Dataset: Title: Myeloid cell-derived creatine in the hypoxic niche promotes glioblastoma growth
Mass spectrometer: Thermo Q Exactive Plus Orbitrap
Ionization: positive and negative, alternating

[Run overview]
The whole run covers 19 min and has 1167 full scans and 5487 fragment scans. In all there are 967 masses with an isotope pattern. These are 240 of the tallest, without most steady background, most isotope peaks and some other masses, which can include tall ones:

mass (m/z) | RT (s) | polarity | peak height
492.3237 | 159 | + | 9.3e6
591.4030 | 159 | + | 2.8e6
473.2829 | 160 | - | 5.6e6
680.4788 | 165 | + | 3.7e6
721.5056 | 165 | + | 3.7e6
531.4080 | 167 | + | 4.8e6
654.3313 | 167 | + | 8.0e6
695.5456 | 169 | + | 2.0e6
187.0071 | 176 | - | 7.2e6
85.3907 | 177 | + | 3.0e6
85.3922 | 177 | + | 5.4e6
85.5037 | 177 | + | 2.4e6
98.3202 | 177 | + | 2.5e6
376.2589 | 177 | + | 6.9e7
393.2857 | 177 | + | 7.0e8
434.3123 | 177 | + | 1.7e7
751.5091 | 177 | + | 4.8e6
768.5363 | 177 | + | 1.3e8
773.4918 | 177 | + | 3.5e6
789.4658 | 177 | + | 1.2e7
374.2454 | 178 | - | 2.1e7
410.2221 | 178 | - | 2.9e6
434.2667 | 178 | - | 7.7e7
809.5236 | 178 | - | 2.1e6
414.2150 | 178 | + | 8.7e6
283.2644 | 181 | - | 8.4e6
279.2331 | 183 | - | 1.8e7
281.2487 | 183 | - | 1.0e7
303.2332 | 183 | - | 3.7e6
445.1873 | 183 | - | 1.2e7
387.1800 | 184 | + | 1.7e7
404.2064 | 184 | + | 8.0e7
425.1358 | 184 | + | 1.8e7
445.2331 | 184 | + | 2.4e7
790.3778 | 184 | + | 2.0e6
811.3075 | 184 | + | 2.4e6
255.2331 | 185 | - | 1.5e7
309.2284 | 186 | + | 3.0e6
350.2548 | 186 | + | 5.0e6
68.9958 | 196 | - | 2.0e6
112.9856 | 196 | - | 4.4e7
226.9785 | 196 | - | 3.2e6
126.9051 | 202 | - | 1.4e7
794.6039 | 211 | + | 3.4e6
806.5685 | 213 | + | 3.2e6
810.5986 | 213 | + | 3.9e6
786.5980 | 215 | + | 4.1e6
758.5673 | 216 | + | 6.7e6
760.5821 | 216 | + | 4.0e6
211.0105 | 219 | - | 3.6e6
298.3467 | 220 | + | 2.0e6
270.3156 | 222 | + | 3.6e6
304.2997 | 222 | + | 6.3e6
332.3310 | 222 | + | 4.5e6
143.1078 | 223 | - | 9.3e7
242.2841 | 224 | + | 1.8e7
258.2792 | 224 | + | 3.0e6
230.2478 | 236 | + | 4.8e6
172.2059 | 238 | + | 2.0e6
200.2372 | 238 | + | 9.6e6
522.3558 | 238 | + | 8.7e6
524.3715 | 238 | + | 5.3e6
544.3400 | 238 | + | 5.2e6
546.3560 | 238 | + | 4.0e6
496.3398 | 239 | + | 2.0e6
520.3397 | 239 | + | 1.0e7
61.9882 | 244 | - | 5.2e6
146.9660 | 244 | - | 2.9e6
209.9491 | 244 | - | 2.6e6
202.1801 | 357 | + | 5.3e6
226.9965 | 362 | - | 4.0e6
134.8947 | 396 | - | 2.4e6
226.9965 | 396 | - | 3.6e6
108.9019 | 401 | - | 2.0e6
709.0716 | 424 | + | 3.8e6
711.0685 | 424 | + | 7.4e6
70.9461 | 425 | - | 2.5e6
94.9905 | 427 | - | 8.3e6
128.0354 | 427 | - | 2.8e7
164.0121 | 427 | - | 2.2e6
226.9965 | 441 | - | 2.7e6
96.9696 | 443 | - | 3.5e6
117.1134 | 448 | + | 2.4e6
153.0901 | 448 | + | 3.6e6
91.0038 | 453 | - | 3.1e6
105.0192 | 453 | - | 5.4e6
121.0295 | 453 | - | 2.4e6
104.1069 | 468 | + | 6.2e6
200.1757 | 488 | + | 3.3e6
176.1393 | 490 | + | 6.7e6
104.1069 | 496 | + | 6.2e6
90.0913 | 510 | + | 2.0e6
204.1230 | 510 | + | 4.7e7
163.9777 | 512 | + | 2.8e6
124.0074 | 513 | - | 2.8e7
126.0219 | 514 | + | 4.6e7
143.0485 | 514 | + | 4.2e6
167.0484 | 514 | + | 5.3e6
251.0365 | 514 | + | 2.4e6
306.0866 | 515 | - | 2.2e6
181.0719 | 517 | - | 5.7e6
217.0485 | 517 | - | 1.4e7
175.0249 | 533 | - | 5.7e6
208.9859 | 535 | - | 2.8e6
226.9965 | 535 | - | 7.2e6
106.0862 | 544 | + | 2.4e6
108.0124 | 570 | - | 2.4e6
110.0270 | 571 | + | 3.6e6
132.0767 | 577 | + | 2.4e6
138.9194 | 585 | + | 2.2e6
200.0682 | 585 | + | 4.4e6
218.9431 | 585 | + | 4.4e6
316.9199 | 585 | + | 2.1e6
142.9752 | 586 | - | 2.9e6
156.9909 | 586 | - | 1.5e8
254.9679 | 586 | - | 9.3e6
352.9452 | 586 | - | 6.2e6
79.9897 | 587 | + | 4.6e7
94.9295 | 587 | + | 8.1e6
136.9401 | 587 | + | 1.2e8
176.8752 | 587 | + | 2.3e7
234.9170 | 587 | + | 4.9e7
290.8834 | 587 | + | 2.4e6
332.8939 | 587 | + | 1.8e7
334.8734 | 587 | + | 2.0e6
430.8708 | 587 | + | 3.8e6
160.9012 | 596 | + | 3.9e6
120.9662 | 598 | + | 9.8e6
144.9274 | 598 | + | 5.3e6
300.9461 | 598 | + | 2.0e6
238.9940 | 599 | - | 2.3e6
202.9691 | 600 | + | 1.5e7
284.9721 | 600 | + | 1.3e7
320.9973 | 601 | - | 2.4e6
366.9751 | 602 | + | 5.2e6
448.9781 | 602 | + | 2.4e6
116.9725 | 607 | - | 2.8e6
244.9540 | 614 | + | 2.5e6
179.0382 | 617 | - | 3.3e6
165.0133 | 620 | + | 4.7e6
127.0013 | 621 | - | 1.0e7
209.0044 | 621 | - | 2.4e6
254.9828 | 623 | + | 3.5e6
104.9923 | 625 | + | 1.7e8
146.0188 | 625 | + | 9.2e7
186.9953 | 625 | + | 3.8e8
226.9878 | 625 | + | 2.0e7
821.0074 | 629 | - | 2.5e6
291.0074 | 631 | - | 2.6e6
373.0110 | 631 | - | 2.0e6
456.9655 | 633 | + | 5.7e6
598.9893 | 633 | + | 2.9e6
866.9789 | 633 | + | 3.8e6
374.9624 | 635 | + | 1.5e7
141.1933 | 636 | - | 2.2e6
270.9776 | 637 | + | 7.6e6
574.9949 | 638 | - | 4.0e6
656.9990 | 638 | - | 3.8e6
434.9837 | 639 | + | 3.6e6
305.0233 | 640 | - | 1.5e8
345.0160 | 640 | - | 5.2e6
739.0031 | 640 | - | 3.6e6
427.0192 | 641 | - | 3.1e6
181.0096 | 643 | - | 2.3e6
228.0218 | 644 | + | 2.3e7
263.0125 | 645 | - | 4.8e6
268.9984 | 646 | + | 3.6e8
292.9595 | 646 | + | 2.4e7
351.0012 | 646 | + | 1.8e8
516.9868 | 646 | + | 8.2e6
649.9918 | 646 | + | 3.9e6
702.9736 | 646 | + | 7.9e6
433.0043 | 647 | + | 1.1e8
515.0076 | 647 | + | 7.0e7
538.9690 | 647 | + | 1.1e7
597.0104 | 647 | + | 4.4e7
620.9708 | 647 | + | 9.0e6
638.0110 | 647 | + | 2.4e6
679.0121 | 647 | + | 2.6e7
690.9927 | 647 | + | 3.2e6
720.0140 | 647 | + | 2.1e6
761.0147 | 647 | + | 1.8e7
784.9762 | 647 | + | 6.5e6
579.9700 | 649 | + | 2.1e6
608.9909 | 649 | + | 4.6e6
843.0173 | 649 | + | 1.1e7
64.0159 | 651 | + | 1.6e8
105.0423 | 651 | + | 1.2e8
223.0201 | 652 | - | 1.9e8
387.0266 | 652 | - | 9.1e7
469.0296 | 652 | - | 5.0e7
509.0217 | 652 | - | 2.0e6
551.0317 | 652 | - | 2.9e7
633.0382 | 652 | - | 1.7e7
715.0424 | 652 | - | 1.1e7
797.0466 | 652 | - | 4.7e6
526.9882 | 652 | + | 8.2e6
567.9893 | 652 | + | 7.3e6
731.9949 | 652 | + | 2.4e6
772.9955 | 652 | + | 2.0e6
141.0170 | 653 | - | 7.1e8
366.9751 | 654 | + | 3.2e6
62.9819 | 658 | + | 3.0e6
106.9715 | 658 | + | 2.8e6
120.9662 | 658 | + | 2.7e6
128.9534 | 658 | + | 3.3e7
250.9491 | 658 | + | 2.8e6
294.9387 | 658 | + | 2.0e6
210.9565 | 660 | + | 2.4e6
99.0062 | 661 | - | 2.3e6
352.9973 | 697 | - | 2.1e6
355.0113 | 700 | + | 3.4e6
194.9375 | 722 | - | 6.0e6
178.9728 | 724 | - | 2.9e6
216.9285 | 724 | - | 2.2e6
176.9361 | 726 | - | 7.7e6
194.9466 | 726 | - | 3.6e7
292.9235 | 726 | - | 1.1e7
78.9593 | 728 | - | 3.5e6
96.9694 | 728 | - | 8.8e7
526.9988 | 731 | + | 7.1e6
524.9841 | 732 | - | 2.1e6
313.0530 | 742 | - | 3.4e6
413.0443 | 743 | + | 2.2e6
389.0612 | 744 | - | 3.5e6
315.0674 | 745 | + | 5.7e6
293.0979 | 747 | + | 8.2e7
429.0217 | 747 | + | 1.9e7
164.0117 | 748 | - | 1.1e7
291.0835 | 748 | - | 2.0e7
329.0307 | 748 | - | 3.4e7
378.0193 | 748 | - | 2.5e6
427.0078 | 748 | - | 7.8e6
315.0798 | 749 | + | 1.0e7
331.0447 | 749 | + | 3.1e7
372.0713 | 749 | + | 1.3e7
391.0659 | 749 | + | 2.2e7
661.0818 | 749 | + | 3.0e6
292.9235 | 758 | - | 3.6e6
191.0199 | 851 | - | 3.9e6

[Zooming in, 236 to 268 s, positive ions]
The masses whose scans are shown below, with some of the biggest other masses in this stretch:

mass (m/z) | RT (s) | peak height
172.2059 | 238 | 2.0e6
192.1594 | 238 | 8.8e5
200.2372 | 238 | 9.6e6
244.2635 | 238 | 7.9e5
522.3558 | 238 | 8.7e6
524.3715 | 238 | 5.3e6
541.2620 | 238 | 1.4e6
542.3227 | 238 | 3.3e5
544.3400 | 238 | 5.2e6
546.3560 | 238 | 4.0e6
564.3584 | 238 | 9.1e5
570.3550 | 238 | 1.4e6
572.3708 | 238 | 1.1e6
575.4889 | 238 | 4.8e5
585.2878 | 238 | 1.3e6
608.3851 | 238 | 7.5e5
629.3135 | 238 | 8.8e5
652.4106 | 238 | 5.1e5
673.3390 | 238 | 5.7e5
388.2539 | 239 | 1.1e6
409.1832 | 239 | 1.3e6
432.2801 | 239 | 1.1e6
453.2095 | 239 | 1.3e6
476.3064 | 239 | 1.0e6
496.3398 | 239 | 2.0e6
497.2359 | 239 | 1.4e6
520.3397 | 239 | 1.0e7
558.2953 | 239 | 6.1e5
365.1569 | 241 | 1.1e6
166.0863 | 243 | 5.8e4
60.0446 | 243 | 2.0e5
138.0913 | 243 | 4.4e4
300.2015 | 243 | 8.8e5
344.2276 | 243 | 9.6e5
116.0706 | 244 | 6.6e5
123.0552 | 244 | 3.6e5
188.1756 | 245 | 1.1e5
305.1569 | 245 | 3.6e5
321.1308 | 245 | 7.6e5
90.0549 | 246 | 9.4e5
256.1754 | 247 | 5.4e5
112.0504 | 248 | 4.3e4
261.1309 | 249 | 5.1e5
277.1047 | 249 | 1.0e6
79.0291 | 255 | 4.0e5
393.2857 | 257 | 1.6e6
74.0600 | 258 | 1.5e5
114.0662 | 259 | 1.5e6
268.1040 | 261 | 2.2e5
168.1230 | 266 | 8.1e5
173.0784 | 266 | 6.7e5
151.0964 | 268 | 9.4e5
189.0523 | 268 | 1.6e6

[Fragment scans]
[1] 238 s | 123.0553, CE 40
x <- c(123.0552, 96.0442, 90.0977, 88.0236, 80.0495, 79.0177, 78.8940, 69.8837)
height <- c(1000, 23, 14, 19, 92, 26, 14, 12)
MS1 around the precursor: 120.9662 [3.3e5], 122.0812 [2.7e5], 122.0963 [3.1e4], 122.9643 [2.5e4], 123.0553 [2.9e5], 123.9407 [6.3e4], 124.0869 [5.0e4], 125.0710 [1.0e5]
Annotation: [M+H]+ of C6H6N2O, probably Nicotinamide, NC(=O)c1cccnc1. Estimated probability 0.80.
Peak formulas, by exact mass: 79.0177: C5H3O+ loss of CH4N2 | 80.0495: C5H6N+ loss of HNCO | 96.0442: C5H6NO+ loss of HCN | 123.0552: C6H7N2O+ (precursor)
Ranked candidates for C6H6N2O [M+H]+: 0.80 Nicotinamide, NC(=O)c1cccnc1 | 0.20 none of these

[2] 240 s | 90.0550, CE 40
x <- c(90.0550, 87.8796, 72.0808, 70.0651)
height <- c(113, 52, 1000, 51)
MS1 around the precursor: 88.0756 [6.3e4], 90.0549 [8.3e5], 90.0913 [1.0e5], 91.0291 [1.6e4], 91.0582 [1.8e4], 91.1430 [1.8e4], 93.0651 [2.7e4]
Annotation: Ion formula probably C3H8NO2+. Possibly formed in the source. Some main peaks are unassigned, so the spectrum may be mixed.

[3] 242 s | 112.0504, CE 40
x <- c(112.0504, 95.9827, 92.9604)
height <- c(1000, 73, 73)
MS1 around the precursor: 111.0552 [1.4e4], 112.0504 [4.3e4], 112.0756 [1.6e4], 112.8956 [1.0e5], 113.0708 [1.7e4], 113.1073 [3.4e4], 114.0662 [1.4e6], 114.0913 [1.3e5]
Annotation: Ion formula C4H6N3O+; adduct and structure open. This scan alone may not settle the call.

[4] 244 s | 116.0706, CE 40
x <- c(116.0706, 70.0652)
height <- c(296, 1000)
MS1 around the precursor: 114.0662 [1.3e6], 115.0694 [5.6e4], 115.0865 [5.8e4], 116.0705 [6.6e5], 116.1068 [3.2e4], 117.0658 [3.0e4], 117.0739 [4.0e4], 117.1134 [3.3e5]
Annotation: [M+H]+ of C5H9NO2; best candidate, uncertain: Proline, O=C(O)C1CCCN1. Estimated probability 0.61. Likely class: Carboxylic acids and derivatives.
Peak formulas, by exact mass: 70.0652: C4H8N+ loss of CH2O2 | 116.0706: C5H10NO2+ (precursor)
Ranked candidates for C5H9NO2 [M+H]+: 0.61 Proline, O=C(O)C1CCCN1 | 0.39 none of these

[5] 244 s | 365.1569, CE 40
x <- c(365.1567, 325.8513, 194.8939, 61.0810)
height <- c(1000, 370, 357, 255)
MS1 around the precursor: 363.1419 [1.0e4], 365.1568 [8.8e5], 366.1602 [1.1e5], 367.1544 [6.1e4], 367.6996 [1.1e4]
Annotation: Ion formula C14H30KO8+; adduct and structure open. Another ion of the same compound would help confirm this.

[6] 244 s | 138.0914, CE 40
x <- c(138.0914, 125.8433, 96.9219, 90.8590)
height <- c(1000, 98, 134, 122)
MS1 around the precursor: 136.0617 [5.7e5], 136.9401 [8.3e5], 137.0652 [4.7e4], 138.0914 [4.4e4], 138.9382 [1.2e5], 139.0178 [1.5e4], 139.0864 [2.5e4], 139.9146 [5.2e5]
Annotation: Ion formula C8H12NO+; adduct and structure open. This scan alone may not settle the call.

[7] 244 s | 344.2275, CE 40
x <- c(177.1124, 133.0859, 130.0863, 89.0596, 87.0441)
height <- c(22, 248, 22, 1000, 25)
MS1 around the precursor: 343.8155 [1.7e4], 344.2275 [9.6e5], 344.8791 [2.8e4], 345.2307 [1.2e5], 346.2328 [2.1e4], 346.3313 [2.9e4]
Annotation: C14H30O8, seen as [M+NH4]+; assigned to heptaethylene glycol, OCCOCCOCCOCCOCCOCCOCCO. Estimated probability 0.93. Likely class: Organooxygen compounds.
Peak formulas, by exact mass: 89.0596: C4H9O2+ | 133.0859: C6H13O3+
Ranked candidates for C14H30O8 [M+NH4]+: 0.93 heptaethylene glycol, OCCOCCOCCOCCOCCOCCOCCO | 0.07 none of these

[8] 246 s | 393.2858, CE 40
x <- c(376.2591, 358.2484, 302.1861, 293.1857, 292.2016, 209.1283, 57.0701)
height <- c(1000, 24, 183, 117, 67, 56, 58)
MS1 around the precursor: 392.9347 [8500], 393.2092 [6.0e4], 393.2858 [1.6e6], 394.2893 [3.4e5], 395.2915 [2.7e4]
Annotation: [M+NH4]+ of C21H33N3O3; best candidate, uncertain: CC(C)(C)C(=O)Nc1cc(NC(=O)C(C)(C)C)cc(NC(=O)C(C)(C)C)c1. Estimated probability 0.65. Likely class: Benzene and substituted derivatives.
Peak formulas, by exact mass: 57.0701: C4H9+ | 209.1283: C11H17N2O2+ | 292.2016: C16H26N3O2+ | 293.1857: C16H25N2O3+ | 376.2591: C21H34N3O3+ loss of NH3
Ranked candidates for C21H33N3O3 [M+NH4]+: 0.65 CC(C)(C)C(=O)Nc1cc(NC(=O)C(C)(C)C)cc(NC(=O)C(C)(C)C)c1 | 0.05 N-[3,5-bis(2-methylbutanoylamino)phenyl]-2-methylbutanamide, CCC(C)C(=O)Nc1cc(NC(=O)C(C)CC)cc(NC(=O)C(C)CC)c1 | 0.30 none of these

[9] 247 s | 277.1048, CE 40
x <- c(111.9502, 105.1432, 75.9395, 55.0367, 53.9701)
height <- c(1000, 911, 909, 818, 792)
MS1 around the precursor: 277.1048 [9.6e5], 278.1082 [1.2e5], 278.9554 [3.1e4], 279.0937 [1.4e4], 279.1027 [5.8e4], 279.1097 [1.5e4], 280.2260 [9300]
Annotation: Ion formula C10H22KO6+; adduct and structure open. Another ion of the same compound would help confirm this. Some main peaks are unassigned, so the spectrum may be mixed.

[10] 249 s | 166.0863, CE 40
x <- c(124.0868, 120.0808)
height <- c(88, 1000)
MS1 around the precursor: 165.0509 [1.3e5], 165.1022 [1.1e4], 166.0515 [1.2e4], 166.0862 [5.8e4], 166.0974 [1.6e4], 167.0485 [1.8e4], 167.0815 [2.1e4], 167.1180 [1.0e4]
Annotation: C9H12NO2+; most likely C9H11NO2 as [M+H]+. No structure assigned. This scan alone may not settle the call. Estimated probability 0.88.
Peak formulas, by exact mass: 120.0808: C8H10N+ loss of CH2O2
Ranked candidates for C9H11NO2 [M+H]+: 0.16 Atrolactamide, CC(O)(C(N)=O)c1ccccc1 | 0.84 none of these

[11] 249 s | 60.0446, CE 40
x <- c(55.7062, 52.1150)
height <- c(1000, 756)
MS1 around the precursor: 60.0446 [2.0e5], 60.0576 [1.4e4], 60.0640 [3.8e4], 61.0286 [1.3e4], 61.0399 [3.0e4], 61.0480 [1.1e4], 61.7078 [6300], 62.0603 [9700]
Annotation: Ion formula probably C2H6NO+. Possibly formed in the source. Some main peaks are unassigned, so the spectrum may be mixed.

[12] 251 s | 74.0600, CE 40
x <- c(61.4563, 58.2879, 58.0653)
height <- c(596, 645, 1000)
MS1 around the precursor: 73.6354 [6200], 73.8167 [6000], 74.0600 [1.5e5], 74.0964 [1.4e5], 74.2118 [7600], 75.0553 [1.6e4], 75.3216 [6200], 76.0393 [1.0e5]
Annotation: Ion formula C3H8NO+; adduct and structure open. This scan alone may not settle the call. Some main peaks are unassigned, so the spectrum may be mixed. The spectrum may be mixed.

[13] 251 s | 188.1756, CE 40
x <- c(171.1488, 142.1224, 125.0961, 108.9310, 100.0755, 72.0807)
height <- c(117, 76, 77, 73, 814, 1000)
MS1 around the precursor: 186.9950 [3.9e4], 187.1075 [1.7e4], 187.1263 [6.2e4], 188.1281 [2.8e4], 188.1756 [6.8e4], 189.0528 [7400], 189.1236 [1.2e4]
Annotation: [M+H]+ of C9H21N3O; probably N1-Acetylspermidine, CC(=O)NCCCNCCCCN or a near isomer. Estimated probability 0.71.
Peak formulas, by exact mass: 72.0807: C4H10N+ | 100.0755: C5H10NO+ loss of C4H12N2 | 142.1224: C8H16NO+ loss of CH6N2 | 171.1488: C9H19N2O+ loss of NH3
Ranked candidates for C9H21N3O [M+H]+: 0.35 N1-Acetylspermidine, CC(=O)NCCCNCCCCN | 0.65 none of these

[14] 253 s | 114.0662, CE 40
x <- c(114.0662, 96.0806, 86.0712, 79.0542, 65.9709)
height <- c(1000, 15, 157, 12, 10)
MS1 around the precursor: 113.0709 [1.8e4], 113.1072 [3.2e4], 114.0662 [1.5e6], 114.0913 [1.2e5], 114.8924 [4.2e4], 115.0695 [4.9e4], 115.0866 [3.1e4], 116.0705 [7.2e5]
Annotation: C4H8N3O+; most likely C4H7N3O as [M+H]+. No structure assigned. Estimated probability 0.82.
Peak formulas, by exact mass: 86.0712: C3H8N3+ loss of CO | 114.0662: C4H8N3O+ (precursor)
Ranked candidates for C4H7N3O [M+H]+: 0.11 Creatinine, CN1CC(=O)NC1=N | 0.89 none of these

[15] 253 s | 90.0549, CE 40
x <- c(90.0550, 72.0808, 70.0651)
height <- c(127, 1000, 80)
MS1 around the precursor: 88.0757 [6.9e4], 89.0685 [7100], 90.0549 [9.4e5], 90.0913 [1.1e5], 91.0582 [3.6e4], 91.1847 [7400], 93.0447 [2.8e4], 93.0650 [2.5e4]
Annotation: Ion formula C3H8NO2+; adduct and structure open. Some main peaks are unassigned, so the spectrum may be mixed.

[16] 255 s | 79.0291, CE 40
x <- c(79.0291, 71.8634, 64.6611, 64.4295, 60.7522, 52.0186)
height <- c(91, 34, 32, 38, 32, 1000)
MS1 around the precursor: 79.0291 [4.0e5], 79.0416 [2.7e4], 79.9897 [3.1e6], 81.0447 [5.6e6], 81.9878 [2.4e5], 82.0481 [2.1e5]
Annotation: C4H3N2+; most likely C4H2N2 as [M+H]+. No structure assigned. This scan alone may not settle the call. Estimated probability 0.75.
Peak formulas, by exact mass: 52.0186: C3H2N+ loss of HCN | 79.0291: C4H3N2+ (precursor)
Ranked candidates for C4H2N2 [M+H]+: 0.11 fumaronitrile, N#CC=CC#N | 0.89 none of these

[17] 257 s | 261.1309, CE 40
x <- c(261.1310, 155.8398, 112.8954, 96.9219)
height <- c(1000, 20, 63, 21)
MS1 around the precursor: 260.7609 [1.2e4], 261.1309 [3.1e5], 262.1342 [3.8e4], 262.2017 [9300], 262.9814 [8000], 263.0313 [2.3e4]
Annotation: Comes out with scan 9, and together they fit one molecule, C10H22O6, as [M+K]+ there and [M+Na]+ here. The ion is then C10H22NaO6+.

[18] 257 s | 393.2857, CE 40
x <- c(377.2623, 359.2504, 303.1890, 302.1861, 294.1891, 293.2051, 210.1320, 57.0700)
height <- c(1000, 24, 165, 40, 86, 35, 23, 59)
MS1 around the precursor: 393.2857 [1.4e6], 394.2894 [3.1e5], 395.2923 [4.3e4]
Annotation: C21H37N4O3+; most likely C21H33N3O3 as [M+NH4]+. No structure assigned. Some main peaks are unassigned, so the spectrum may be mixed.

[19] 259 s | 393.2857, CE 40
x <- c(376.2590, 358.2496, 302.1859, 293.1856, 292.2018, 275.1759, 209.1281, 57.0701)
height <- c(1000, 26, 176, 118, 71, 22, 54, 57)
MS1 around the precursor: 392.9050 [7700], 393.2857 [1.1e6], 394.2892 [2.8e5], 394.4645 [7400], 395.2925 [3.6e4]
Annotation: [M+NH4]+ of C21H33N3O3; best candidate, uncertain: CC(C)(C)C(=O)Nc1cc(NC(=O)C(C)(C)C)cc(NC(=O)C(C)(C)C)c1. Estimated probability 0.65. Likely class: Benzene and substituted derivatives.
Peak formulas, by exact mass: 57.0701: C4H9+ | 209.1281: C11H17N2O2+ | 292.2018: C16H26N3O2+ | 293.1856: C16H25N2O3+ | 376.2590: C21H34N3O3+ loss of NH3
Ranked candidates for C21H33N3O3 [M+NH4]+: 0.65 CC(C)(C)C(=O)Nc1cc(NC(=O)C(C)(C)C)cc(NC(=O)C(C)(C)C)c1 | 0.05 N-[3,5-bis(2-methylbutanoylamino)phenyl]-2-methylbutanamide, CCC(C)C(=O)Nc1cc(NC(=O)C(C)CC)cc(NC(=O)C(C)CC)c1 | 0.30 none of these

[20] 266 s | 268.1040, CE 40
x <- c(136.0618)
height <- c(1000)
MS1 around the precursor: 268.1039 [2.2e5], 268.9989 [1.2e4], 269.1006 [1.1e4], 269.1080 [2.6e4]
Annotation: Tentatively Adenosine, Nc1ncnc2c1ncn2C1OC(CO)C(O)C1O or a related isomer (C10H13N5O4, [M+H]+). Estimated probability 0.52.
Peak formulas, by exact mass: 136.0618: C5H6N5+
Ranked candidates for C10H13N5O4 [M+H]+: 0.36 Adenosine, Nc1ncnc2c1ncn2C1OC(CO)C(O)C1O | 0.05 2-(hydroxymethyl)-5-(2-imino-1H-purin-9-yl)oxolane-3,4-diol, N=c1nc2c(c[nH]1)ncn2C1OC(CO)C(O)C1O | 0.59 none of these

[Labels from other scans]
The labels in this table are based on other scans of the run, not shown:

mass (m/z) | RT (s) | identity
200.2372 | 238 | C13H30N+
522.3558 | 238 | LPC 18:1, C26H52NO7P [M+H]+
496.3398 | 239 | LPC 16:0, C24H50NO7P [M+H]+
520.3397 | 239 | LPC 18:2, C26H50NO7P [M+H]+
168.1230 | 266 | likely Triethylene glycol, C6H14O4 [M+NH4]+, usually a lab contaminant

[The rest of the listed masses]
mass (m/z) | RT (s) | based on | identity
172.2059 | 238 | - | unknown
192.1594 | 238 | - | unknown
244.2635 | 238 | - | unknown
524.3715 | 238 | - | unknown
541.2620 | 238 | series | likely a PEG-type polymer or detergent, one of a series with steps of C2H4O
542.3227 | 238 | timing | probably [M+Na]+ of the molecule that gives 520.3397 (LPC 18:2)
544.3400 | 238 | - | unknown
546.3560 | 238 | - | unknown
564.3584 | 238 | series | likely a PEG-type polymer or detergent, one of a series with steps of C2H4O
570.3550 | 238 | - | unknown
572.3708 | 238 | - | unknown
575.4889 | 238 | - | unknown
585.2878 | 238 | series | likely a PEG-type polymer or detergent, one of a series with steps of C2H4O
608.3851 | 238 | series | likely a PEG-type polymer or detergent, one of a series with steps of C2H4O
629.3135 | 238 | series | likely a PEG-type polymer or detergent, one of a series with steps of C2H4O
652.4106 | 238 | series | likely a PEG-type polymer or detergent, one of a series with steps of C2H4O
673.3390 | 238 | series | likely a PEG-type polymer or detergent, one of a series with steps of C2H4O
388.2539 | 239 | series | likely a PEG-type polymer or detergent, one of a series with steps of C2H4O
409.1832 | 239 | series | likely a PEG-type polymer or detergent, one of a series with steps of C2H4O
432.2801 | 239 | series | likely a PEG-type polymer or detergent, one of a series with steps of C2H4O
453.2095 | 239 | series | likely a PEG-type polymer or detergent, one of a series with steps of C2H4O
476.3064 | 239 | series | likely a PEG-type polymer or detergent, one of a series with steps of C2H4O
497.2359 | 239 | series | likely a PEG-type polymer or detergent, one of a series with steps of C2H4O
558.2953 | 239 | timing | probably [M+K]+ of the molecule that gives 520.3397 (LPC 18:2)
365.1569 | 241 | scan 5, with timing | probably [M+K]+ of the molecule that gives 344.2276 (heptaethylene glycol), usually a lab contaminant
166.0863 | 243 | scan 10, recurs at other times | probably C9H11NO2 [M+H]+ (perhaps background, or a peak's tail)
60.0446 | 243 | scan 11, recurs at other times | tentatively C2H6NO+ (the spectrum may be mixed) (perhaps background, or a peak's tail)
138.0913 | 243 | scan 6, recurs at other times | probably C8H12NO+ (perhaps background, or a peak's tail)
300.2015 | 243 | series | likely a PEG-type polymer or detergent, one of a series with steps of C2H4O
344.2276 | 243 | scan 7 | heptaethylene glycol, C14H30O8 [M+NH4]+, usually a lab contaminant
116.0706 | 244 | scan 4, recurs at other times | tentatively Proline, C5H9NO2 [M+H]+ (perhaps background, or a peak's tail)
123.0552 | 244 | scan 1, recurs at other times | likely Nicotinamide, C6H6N2O [M+H]+ (perhaps background, or a peak's tail)
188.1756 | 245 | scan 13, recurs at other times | likely N1-Acetylspermidine or an isomer, C9H21N3O [M+H]+ (perhaps background, or a peak's tail)
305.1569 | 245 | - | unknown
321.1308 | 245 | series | likely a PEG-type polymer or detergent, one of a series with steps of C2H4O
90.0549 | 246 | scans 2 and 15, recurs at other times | tentatively C3H8NO2+ (the spectrum may be mixed) (perhaps background, or a peak's tail)
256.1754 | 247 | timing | probably [M+NH4]+ of the molecule that gives 277.1047 (C10H22O6), in a PEG-type series, so probably a contaminant
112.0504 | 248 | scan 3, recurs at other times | probably C4H6N3O+ (perhaps background, or a peak's tail)
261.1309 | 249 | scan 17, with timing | probably [M+Na]+ of the molecule that gives 277.1047 (C10H22O6), in a PEG-type series, so probably a contaminant
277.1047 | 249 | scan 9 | probably C10H22KO6+ (the spectrum may be mixed), which with 261.1309 and 256.1754 fits [M+K]+ of C10H22O6, in a PEG-type series, so probably a contaminant
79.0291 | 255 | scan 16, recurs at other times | probably C4H2N2 [M+H]+ (perhaps background, or a peak's tail)
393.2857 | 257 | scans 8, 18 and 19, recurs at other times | tentatively CC(C)(C)C(=O)Nc1cc(NC(=O)C(C)(C)C)cc(NC(=O)C(C)(C)C)c1, C21H33N3O3 [M+NH4]+, usually a lab contaminant (perhaps background, or a peak's tail)
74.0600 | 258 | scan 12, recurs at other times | probably C3H8NO+ (the spectrum may be mixed) (perhaps background, or a peak's tail)
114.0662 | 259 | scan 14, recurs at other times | probably C4H7N3O [M+H]+ (perhaps background, or a peak's tail)
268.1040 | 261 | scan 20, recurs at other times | tentatively Adenosine or an isomer, C10H13N5O4 [M+H]+ (perhaps background, or a peak's tail)
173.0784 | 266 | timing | probably [M+Na]+ of the molecule that gives 168.1230 (likely Triethylene glycol), usually a lab contaminant
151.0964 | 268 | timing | probably [M+H]+ of the molecule that gives 168.1230 (likely Triethylene glycol), usually a lab contaminant
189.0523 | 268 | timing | probably [M+K]+ of the molecule that gives 168.1230 (likely Triethylene glycol), usually a lab contaminant

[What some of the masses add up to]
- At 239 s, 3 masses probably come from one molecule, LPC 18:2 (C26H50NO7P): 520.3397 [M+H]+, 542.3227 [M+Na]+ and 558.2953 [M+K]+.
- At 243 s, 2 masses probably come from one molecule, heptaethylene glycol (C14H30O8), usually a lab contaminant: 344.2276 [M+NH4]+ and 365.1569 [M+K]+.
- At 249 s, 3 masses probably come from one molecule, C10H22O6, in a PEG-type series, so probably a contaminant: 277.1047 [M+K]+, 261.1309 [M+Na]+ and 256.1754 [M+NH4]+.
- At 266 s, 4 masses probably come from one molecule, likely Triethylene glycol (C6H14O4), usually a lab contaminant: 168.1230 [M+NH4]+, 151.0964 [M+H]+, 173.0784 [M+Na]+ and 189.0523 [M+K]+.